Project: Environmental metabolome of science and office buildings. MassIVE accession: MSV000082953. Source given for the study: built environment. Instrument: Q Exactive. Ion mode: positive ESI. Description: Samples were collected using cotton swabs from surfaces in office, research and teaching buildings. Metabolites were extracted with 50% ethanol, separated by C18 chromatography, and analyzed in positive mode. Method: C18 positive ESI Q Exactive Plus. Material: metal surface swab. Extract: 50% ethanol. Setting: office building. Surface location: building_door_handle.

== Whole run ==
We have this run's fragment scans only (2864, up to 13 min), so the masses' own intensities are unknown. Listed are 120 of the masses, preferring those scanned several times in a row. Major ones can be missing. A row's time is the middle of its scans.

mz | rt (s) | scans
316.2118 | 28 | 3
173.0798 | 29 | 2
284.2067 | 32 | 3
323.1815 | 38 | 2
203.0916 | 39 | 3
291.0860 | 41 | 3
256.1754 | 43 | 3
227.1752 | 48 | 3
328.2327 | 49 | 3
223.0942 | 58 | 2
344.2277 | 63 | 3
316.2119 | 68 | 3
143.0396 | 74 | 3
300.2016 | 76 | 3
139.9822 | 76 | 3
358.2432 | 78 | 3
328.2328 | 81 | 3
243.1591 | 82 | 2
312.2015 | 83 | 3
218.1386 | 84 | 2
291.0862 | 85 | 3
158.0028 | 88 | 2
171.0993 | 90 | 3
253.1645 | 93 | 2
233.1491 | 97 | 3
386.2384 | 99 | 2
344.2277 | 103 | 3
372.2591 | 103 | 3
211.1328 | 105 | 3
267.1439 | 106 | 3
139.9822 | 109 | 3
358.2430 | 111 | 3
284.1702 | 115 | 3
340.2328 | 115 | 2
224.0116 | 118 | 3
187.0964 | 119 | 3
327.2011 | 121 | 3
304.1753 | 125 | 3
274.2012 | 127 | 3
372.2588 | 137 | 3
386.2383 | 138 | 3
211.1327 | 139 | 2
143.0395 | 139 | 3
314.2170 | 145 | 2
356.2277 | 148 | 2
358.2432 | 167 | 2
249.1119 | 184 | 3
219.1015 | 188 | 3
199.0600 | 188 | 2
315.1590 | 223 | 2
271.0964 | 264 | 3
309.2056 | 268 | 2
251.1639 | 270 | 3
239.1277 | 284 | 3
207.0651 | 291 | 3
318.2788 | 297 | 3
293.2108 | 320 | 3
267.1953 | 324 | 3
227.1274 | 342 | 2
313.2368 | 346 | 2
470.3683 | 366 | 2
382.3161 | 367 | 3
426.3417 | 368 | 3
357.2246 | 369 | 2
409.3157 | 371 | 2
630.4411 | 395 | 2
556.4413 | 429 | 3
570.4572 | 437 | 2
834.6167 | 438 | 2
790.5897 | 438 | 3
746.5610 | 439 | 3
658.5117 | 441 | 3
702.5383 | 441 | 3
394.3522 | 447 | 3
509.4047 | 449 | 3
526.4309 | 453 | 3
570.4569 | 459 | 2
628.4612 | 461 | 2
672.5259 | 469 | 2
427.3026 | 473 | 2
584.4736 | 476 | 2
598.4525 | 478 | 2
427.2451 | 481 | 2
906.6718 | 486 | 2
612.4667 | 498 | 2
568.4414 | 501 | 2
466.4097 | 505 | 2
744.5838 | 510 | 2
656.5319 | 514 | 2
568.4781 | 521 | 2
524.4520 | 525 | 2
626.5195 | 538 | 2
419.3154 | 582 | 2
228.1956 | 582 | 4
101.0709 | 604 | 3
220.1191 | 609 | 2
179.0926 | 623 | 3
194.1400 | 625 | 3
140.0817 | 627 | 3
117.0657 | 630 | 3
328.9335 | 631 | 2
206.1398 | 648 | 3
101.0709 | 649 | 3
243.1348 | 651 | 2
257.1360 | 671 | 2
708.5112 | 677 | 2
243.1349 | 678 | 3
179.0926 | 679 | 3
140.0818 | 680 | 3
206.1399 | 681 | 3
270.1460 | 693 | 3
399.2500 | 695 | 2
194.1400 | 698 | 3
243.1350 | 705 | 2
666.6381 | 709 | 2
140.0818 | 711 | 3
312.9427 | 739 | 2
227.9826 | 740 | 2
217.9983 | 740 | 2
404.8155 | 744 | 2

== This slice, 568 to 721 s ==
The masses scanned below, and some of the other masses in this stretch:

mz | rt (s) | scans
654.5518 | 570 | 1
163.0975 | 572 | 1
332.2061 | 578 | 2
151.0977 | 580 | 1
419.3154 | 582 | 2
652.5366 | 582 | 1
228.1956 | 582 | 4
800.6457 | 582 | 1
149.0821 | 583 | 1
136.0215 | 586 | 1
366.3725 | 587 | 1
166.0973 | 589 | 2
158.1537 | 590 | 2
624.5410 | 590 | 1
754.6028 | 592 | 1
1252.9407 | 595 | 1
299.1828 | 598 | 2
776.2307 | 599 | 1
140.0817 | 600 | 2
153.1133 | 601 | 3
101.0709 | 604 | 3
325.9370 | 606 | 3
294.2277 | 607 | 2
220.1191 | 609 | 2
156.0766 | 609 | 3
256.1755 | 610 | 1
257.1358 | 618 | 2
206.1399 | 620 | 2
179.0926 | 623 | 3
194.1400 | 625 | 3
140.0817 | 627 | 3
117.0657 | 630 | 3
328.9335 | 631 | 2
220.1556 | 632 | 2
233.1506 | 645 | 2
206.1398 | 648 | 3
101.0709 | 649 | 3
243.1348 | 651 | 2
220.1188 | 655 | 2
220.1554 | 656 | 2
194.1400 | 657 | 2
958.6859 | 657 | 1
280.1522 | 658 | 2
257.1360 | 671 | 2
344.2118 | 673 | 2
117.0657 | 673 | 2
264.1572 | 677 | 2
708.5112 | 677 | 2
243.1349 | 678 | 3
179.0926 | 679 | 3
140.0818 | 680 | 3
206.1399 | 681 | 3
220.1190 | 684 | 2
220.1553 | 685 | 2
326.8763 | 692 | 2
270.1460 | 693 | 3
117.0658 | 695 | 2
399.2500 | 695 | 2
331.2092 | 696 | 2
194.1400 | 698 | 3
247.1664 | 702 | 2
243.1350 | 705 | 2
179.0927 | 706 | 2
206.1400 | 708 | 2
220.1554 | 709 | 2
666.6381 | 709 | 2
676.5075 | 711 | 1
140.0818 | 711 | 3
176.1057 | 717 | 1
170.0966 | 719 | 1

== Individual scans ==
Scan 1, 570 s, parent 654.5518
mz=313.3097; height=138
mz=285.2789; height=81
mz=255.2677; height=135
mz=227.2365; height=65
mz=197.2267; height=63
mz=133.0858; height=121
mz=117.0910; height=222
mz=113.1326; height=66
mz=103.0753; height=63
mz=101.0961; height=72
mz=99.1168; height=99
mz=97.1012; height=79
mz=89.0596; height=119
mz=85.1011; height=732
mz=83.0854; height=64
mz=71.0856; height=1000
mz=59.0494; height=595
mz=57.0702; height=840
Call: [M+NH4]+ of C35H72O9; a weak lead is CCCCCCCCCCCCCCOCC(C)OCC(C)OCC(C)OCC(C)OCC(C)OCCOCCOCCO or something close to it.
Candidates for C35H72O9 [M+NH4]+, with the chance of each:
  CCCCCCCCCCCCCCOCC(C)OCC(C)OCC(C)OCC(C)OCC(C)OCCOCCOCCO: 0.33
  CCCCCCCCCCCCCCCOCC(C)OCC(C)OCC(C)OCC(C)OCCOCCOCCOCCO: 0.10
  CCCCCCCCCCCCCOCC(C)OCC(C)OCC(C)OCC(C)OCC(C)OCC(C)OCCOCCO: 0.07
  other: 0.50
Peaks:
  m/z 57.0702 C4H9+
  m/z 59.0494 C3H7O+
  m/z 71.0856 C5H11+
  m/z 83.0854 C6H11+
  m/z 85.1011 C6H13+
  m/z 97.1012 C7H13+
  m/z 99.1168 C7H15+
  m/z 101.0961 C6H13O+
  m/z 103.0753 C5H11O2+
  m/z 113.1326 C8H17+
  m/z 117.0910 C6H13O2+
  m/z 197.2267 C14H29+
  m/z 227.2365 C15H31O+
  m/z 255.2677 C17H35O+
  m/z 285.2789 C18H37O2+
  m/z 313.3097 C20H41O2+

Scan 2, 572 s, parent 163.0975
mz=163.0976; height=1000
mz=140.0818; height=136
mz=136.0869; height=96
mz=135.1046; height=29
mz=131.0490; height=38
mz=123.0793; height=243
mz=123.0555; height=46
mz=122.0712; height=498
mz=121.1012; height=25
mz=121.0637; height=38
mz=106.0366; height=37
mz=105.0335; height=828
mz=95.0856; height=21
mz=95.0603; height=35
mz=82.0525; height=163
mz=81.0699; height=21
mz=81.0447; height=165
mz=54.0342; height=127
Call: Ion formula C8H11N4+; adduct and structure open.
Peaks:
  m/z 54.0342 C3H4N+ (C5H7N3 lost)
  m/z 81.0447 C4H5N2+ (C4H6N2 lost)
  m/z 95.0603 C5H7N2+ (C3H4N2 lost)
  m/z 122.0712 C6H8N3+ (C2H3N lost)
  m/z 123.0793 C6H9N3+•
  m/z 136.0869 C7H10N3+ (HCN lost)
  m/z 163.0976 precursor

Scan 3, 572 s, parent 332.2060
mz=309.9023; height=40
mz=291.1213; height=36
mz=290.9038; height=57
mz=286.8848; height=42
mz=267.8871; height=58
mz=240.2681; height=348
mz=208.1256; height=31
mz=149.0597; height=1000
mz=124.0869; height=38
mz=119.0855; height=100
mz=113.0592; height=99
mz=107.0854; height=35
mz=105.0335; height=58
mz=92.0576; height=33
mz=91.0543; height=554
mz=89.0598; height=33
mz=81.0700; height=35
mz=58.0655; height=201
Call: Small ions: 119.0855 C9H11+, 113.0592 C6H9O2+, 91.0543 C7H7+, 58.0655 C3H8N+. No confident formula. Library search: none.

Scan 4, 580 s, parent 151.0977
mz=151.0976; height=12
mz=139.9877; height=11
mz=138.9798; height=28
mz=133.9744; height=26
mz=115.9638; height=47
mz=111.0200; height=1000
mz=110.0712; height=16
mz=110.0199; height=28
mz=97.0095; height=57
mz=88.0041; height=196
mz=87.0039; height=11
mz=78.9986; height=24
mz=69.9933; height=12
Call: Ion formula C7H11N4+; adduct and structure open. A better scan would help confirm this. Some main peaks are unassigned, so the spectrum may be mixed.

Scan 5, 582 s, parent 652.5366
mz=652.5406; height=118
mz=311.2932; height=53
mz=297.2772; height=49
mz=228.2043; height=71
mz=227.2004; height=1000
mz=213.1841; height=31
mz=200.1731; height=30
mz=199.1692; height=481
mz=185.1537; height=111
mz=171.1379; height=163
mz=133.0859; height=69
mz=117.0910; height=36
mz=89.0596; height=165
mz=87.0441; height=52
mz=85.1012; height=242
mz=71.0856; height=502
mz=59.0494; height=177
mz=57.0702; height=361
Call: Small ions: 171.1379 C10H19O2+, 133.0859 C6H13O3+, 89.0596 C4H9O2+, 87.0441 C4H7O2+, 85.1012 C6H13+, 71.0856 C5H11+, 59.0494 C3H7O+, 57.0702 C4H9+. Candidate ion formulas, none certain: C35H74NO9+ 0.10. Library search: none.

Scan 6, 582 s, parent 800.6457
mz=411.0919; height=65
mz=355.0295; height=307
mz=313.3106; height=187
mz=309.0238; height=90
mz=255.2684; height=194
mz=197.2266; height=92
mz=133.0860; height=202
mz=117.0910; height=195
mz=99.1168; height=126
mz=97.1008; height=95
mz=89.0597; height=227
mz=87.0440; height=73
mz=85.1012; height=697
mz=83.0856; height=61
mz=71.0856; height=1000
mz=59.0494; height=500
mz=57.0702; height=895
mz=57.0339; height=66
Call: C42H90NO12+; most likely C42H86O12 as [M+NH4]+. No structure assigned.
Peaks:
  m/z 57.0339 C3H5O+
  m/z 57.0702 C4H9+
  m/z 59.0494 C3H7O+
  m/z 71.0856 C5H11+
  m/z 83.0856 C6H11+
  m/z 85.1012 C6H13+
  m/z 87.0440 C4H7O2+
  m/z 97.1008 C7H13+
  m/z 99.1168 C7H15+
  m/z 117.0910 C6H13O2+
  m/z 197.2266 C14H29+
  m/z 255.2684 C17H35O+
  m/z 313.3106 C20H41O2+

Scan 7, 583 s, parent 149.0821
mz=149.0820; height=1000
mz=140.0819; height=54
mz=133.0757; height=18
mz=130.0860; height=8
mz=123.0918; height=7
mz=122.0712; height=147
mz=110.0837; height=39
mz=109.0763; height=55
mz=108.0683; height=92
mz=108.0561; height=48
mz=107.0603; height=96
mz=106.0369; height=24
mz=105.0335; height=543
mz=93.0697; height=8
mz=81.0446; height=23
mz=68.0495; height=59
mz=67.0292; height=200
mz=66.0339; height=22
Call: C7H9N4+; most likely C7H8N4 as [M+H]+. No structure assigned.
Candidates for C7H8N4 [M+H]+, with the chance of each:
  (4,6-Dimethylpyrimidin-2-yl)cyanamide, Cc1cc(C)nc(NC#N)n1: 0.17
  (2,6-dimethylpyrimidin-4-yl)cyanamide, Cc1cc(NC#N)nc(C)n1: 0.10
  5,7-dimethyl-[1,2,4]triazolo[1,5-a]pyrimidine, Cc1cc(C)n2ncnc2n1: 0.06
  other: 0.67
Peaks:
  m/z 66.0339 C4H4N+ (C3H5N3 lost)
  m/z 67.0292 C3H3N2+ (C4H6N2 lost)
  m/z 68.0495 C4H6N+ (C3H3N3 lost)
  m/z 81.0446 C4H5N2+ (C3H4N2 lost)
  m/z 107.0603 C6H7N2+ (CH2N2 lost)
  m/z 108.0561 C5H6N3+ (C2H3N lost)
  m/z 108.0683 C6H8N2+•
  m/z 109.0763 C6H9N2+ (CN2 lost)
  m/z 122.0712 C6H8N3+ (HCN lost)
  m/z 149.0820 precursor

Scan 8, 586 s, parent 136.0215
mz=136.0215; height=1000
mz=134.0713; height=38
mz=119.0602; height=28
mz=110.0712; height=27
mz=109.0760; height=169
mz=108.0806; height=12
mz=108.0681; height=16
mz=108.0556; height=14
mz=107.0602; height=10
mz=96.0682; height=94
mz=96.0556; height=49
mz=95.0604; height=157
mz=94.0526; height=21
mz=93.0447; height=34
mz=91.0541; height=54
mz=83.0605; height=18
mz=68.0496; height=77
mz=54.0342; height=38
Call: Best ion formula, uncertain: C7H6NS+. The call may need more than this one scan.

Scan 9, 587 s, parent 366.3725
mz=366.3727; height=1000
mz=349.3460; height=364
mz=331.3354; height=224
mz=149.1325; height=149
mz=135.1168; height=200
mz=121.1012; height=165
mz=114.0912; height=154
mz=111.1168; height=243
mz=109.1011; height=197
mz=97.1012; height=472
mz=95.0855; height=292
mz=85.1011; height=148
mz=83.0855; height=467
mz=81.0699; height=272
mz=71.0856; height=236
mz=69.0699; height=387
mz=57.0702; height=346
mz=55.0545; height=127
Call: C24H48NO+; most likely C24H47NO as [M+H]+. No structure assigned. Likely class: Fatty Acyls.
Peaks:
  m/z 55.0545 C4H7+
  m/z 57.0702 C4H9+
  m/z 69.0699 C5H9+
  m/z 71.0856 C5H11+
  m/z 81.0699 C6H9+
  m/z 83.0855 C6H11+
  m/z 85.1011 C6H13+
  m/z 95.0855 C7H11+
  m/z 97.1012 C7H13+
  m/z 109.1011 C8H13+
  m/z 111.1168 C8H15+
  m/z 114.0912 C6H12NO+
  m/z 121.1012 C9H13+
  m/z 135.1168 C10H15+
  m/z 149.1325 C11H17+
  m/z 331.3354 C24H43+ (H2O + NH3 lost)
  m/z 349.3460 C24H45O+ (NH3 lost)
  m/z 366.3727 precursor

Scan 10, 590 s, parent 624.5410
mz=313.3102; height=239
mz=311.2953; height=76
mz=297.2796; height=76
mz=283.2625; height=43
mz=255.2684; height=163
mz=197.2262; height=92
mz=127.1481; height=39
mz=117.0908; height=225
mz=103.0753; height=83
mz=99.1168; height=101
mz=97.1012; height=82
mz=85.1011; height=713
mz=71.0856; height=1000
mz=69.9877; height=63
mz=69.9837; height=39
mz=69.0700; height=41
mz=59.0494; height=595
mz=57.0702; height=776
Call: Best ion formula, uncertain: C34H74NO8+.
Candidates for C34H70O8 [M+NH4]+, with the chance of each:
  CCCCCCCCCCCCCCCOCC(C)OCC(C)OCC(C)OCC(C)OCC(C)OCCOCCO: 0.06
  CCCCCCCCCCCCCOCC(C)OCC(C)OCC(C)OCC(C)OCC(C)OCC(C)OCC(C)O (in silico): 0.06
  CCCCCCCCCCCCCCCCOCC(C)OCC(C)OCC(C)OCC(C)OCCOCCOCCO (in silico): 0.05
  other: 0.83
Peaks:
  m/z 57.0702 C4H9+
  m/z 59.0494 C3H7O+
  m/z 69.0700 C5H9+
  m/z 71.0856 C5H11+
  m/z 85.1011 C6H13+
  m/z 97.1012 C7H13+
  m/z 99.1168 C7H15+
  m/z 103.0753 C5H11O2+
  m/z 117.0908 C6H13O2+
  m/z 197.2262 C14H29+
  m/z 255.2684 C17H35O+
  m/z 283.2625 C18H35O2+
  m/z 297.2796 C19H37O2+
  m/z 313.3102 C20H41O2+

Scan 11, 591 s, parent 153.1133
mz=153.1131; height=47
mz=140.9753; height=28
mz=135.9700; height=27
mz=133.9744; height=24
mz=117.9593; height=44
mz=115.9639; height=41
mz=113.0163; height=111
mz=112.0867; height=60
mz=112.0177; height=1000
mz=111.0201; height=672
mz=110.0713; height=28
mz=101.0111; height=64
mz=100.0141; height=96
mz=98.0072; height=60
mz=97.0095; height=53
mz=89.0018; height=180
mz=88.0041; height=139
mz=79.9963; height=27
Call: Ion formula C7H13N4+; adduct and structure open. A better scan would help confirm this. Some main peaks are unassigned, so the spectrum may be mixed.

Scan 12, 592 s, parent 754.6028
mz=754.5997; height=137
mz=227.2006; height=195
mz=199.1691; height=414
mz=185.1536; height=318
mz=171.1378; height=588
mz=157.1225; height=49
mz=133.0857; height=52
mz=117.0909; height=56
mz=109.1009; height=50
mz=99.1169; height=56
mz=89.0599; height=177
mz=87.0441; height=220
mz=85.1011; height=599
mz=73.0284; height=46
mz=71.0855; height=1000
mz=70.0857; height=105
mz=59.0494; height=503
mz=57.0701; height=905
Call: C40H84NO11+; most likely C40H80O11 as [M+NH4]+. No structure assigned.
Peaks:
  m/z 57.0701 C4H9+
  m/z 59.0494 C3H7O+
  m/z 71.0855 C5H11+
  m/z 73.0284 C3H5O2+
  m/z 85.1011 C6H13+
  m/z 87.0441 C4H7O2+
  m/z 99.1169 C7H15+
  m/z 109.1009 C8H13+
  m/z 117.0909 C6H13O2+
  m/z 157.1225 C9H17O2+
  m/z 171.1378 C10H19O2+
  m/z 185.1536 C11H21O2+
  m/z 199.1691 C12H23O2+
  m/z 227.2006 C14H27O2+
  m/z 754.5997 precursor

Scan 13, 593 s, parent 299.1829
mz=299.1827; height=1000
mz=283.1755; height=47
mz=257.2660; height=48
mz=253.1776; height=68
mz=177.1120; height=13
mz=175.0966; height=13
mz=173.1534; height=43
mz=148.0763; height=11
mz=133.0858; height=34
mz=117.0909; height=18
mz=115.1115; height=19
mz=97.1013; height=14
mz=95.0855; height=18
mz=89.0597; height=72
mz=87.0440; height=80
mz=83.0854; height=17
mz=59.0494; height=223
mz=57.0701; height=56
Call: C14H28NaO5+; most likely C14H28O5 as [M+Na]+. No structure assigned. This ion alone may not settle the call.
Peaks:
  m/z 57.0701 C4H9+
  m/z 59.0494 C3H7O+
  m/z 83.0854 C6H11+
  m/z 87.0440 C4H7O2+
  m/z 89.0597 C4H9O2+
  m/z 95.0855 C7H11+
  m/z 97.1013 C7H13+
  m/z 115.1115 C7H15O+ (C7H13NaO4 lost)
  m/z 117.0909 C6H13O2+ (C8H15NaO3 lost)
  m/z 133.0858 C6H13O3+ (C8H15NaO2 lost)
  m/z 173.1534 C10H21O2+ (C4H7NaO3 lost)
  m/z 175.0966 C8H15O4+ (C6H13NaO lost)
  m/z 177.1120 C8H17O4+ (C6H11NaO lost)
  m/z 253.1776 C13H26NaO3+ (CH2O2 lost)
  m/z 299.1827 precursor

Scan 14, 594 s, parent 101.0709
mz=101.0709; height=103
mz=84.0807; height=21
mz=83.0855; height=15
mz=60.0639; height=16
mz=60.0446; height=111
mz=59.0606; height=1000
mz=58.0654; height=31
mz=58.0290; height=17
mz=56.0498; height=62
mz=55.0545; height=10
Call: C4H9N2O+; most likely C4H8N2O as [M+H]+. No structure assigned.
Peaks:
  m/z 56.0498 C3H6N+ (CH3NO lost)
  m/z 59.0606 C2H7N2+ (C2H2O lost)
  m/z 60.0446 C2H6NO+ (C2H3N lost)
  m/z 101.0709 precursor

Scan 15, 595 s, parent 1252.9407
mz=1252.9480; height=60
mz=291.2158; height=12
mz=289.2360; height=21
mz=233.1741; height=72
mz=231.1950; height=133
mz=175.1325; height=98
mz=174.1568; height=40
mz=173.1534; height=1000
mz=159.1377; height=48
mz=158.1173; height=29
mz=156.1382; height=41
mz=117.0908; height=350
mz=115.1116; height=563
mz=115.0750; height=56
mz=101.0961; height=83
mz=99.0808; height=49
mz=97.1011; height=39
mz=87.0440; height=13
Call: Small ions: 173.1534 C10H21O2+, 117.0908 C6H13O2+, 115.1116 C7H15O+, 115.0750 C6H11O2+, 101.0961 C6H13O+. No confident formula. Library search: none.

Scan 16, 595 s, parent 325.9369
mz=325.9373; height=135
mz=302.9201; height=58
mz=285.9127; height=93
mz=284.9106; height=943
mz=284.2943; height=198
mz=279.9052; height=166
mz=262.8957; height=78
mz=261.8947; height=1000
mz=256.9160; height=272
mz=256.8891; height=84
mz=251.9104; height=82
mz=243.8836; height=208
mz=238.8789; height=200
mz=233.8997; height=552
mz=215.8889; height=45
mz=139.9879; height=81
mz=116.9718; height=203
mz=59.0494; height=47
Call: Likely inorganic or metal-containing ion.

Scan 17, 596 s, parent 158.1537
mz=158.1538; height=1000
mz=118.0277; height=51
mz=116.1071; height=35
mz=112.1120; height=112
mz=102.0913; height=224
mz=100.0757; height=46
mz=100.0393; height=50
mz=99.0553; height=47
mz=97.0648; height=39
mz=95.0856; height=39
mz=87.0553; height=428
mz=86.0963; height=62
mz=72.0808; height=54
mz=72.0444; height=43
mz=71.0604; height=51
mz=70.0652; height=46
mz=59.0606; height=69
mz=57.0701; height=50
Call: Ion formula C9H20NO+; adduct and structure open. May be an in-source fragment.

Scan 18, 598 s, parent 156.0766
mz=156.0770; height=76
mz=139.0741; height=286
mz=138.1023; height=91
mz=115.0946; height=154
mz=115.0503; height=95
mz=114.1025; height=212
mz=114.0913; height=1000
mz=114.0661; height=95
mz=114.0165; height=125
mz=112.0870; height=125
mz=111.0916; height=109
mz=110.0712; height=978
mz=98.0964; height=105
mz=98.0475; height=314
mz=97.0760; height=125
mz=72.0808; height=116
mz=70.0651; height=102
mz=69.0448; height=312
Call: Ion formula C6H10N3O2+; adduct and structure open.
Peaks:
  m/z 69.0448 C3H5N2+ (C3H5NO2 lost)
  m/z 70.0651 C4H8N+ (C2H2N2O2 lost)
  m/z 72.0808 C4H10N+ (C2N2O2 lost)
  m/z 97.0760 C5H9N2+ (CHNO2 lost)
  m/z 110.0712 C5H8N3+ (CH2O2 lost)
  m/z 112.0870 C5H10N3+ (CO2 lost)
  m/z 114.0661 C4H8N3O+ (C2H2O lost)
  m/z 115.0503 C4H7N2O2+ (C2H3N lost)
  m/z 139.0741 C6H9N3O+•
  m/z 156.0770 precursor

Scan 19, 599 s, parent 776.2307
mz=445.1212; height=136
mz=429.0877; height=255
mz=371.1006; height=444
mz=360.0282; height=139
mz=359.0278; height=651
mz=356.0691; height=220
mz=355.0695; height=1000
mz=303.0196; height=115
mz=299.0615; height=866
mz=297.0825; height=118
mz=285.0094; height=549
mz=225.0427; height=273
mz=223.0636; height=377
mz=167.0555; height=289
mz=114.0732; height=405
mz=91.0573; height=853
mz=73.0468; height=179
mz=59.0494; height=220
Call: Likely siloxane background ion.

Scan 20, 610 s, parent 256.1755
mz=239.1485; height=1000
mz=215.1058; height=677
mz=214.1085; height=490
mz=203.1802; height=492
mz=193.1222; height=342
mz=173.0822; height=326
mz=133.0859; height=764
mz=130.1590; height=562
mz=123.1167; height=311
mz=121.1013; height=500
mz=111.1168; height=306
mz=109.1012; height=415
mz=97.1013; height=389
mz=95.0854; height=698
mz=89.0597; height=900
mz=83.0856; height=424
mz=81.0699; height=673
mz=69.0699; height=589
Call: Best ion formula, uncertain: C10H26NO6+. This ion alone may not settle the call.
Peaks:
  m/z 69.0699 C5H9+
  m/z 81.0699 C6H9+
  m/z 83.0856 C6H11+
  m/z 89.0597 C4H9O2+
  m/z 95.0854 C7H11+
  m/z 97.1013 C7H13+
  m/z 109.1012 C8H13+
  m/z 111.1168 C8H15+
  m/z 121.1013 C9H13+
  m/z 123.1167 C9H15+
  m/z 133.0859 C6H13O3+
  m/z 239.1485 C10H23O6+ (NH3 lost)

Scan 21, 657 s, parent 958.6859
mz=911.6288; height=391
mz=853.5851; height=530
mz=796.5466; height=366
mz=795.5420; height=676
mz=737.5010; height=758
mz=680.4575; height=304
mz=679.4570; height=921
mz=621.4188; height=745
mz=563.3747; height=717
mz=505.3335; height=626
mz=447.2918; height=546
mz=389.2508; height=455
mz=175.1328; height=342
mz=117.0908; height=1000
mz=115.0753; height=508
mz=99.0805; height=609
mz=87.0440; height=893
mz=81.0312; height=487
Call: Small ions: 117.0908 C6H13O2+, 115.0753 C6H11O2+, 99.0805 C6H11O+, 87.0440 C4H7O2+. No confident formula. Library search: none.

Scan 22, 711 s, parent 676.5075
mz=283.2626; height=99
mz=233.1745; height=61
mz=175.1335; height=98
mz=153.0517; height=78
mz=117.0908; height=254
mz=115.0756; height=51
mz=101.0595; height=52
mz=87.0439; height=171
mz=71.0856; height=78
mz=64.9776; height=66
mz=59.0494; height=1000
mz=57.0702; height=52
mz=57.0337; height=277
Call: Small ions: 117.0908 C6H13O2+, 115.0756 C6H11O2+, 101.0595 C5H9O2+, 87.0439 C4H7O2+, 71.0856 C5H11+, 59.0494 C3H7O+, 57.0702 C4H9+, 57.0337 C3H5O+. No confident formula. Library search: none.

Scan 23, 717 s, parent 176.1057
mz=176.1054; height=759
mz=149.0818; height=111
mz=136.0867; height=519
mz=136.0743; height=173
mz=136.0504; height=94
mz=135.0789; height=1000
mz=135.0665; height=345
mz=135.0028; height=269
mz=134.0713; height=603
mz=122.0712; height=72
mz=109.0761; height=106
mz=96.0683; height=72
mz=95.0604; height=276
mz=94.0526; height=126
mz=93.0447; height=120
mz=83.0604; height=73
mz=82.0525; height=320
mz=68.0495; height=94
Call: Small ions: 149.0818 C7H9N4+, 136.0867 C7H10N3+, 135.0665 C6H7N4+, 134.0713 C7H8N3+, 122.0712 C6H8N3+, 109.0761 C6H9N2+, 68.0495 C4H6N+. No confident formula. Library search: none.

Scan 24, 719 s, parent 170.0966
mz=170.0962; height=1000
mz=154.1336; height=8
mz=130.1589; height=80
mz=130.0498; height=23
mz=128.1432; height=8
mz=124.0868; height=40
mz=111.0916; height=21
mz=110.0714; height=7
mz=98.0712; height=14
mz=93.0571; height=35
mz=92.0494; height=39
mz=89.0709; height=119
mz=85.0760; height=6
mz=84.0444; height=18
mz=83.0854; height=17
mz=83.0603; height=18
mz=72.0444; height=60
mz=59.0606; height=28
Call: Best ion formula, uncertain: C12H12N+. May be an in-source fragment.

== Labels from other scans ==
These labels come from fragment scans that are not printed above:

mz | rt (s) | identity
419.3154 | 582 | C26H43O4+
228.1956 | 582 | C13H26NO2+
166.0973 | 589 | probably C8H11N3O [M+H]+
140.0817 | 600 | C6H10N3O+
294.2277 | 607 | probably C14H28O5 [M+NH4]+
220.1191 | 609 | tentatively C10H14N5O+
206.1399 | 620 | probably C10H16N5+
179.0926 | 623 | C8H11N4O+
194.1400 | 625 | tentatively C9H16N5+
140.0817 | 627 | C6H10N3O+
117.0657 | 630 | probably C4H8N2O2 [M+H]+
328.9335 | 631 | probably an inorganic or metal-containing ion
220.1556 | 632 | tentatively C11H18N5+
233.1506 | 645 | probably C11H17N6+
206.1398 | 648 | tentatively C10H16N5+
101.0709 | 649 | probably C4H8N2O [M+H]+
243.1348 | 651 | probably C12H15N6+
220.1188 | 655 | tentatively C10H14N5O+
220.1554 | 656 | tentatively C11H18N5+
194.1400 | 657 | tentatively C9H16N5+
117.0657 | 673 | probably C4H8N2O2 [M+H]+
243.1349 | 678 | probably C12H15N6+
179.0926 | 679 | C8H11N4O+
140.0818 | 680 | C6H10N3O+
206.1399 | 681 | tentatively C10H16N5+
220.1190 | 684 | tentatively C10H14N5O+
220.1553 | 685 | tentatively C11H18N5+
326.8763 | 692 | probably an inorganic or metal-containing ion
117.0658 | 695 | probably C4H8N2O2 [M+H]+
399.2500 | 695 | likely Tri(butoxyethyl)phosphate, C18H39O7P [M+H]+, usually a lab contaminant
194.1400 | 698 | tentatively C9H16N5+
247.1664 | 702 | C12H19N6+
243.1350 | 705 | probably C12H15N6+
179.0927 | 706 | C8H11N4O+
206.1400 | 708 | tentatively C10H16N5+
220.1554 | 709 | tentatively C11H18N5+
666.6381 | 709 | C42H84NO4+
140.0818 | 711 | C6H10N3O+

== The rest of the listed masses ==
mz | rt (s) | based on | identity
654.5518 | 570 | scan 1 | tentatively CCCCCCCCCCCCCCOCC(C)OCC(C)OCC(C)OCC(C)OCC(C)OCCOCCOCCO or an isomer, C35H72O9 [M+NH4]+, usually a lab contaminant
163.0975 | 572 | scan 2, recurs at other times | C8H11N4+ (perhaps background, or a peak's tail)
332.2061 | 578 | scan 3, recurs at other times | unlabelled (perhaps background, or a peak's tail)
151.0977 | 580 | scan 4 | probably C7H11N4+ (the spectrum may be mixed)
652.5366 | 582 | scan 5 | unlabelled
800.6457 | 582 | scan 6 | probably C42H86O12 [M+NH4]+
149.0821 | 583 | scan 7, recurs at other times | probably C7H8N4 [M+H]+ (perhaps background, or a peak's tail)
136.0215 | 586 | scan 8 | tentatively C7H6NS+
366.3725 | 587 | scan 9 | probably C24H47NO [M+H]+
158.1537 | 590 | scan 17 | probably C9H20NO+
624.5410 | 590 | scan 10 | tentatively C34H74NO8+
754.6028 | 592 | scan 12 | probably C40H80O11 [M+NH4]+
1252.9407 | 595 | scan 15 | unlabelled
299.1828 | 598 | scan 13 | probably C14H28O5 [M+Na]+
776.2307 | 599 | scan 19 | probably a siloxane background ion
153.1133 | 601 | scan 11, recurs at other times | probably C7H13N4+ (the spectrum may be mixed) (perhaps background, or a peak's tail)
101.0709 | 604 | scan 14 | probably C4H8N2O [M+H]+
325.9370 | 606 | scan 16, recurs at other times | probably an inorganic or metal-containing ion (perhaps background, or a peak's tail)
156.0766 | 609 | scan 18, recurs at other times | C6H10N3O2+ (perhaps background, or a peak's tail)
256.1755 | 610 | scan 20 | tentatively C10H26NO6+
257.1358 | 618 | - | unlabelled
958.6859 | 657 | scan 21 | unlabelled
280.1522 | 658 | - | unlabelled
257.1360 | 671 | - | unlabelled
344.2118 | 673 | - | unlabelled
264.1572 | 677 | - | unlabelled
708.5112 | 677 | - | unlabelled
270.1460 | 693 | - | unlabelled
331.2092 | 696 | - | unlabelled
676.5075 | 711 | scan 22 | unlabelled
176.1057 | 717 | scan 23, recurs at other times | unlabelled (perhaps background, or a peak's tail)
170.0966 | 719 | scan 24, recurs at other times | tentatively C12H12N+ (perhaps background, or a peak's tail)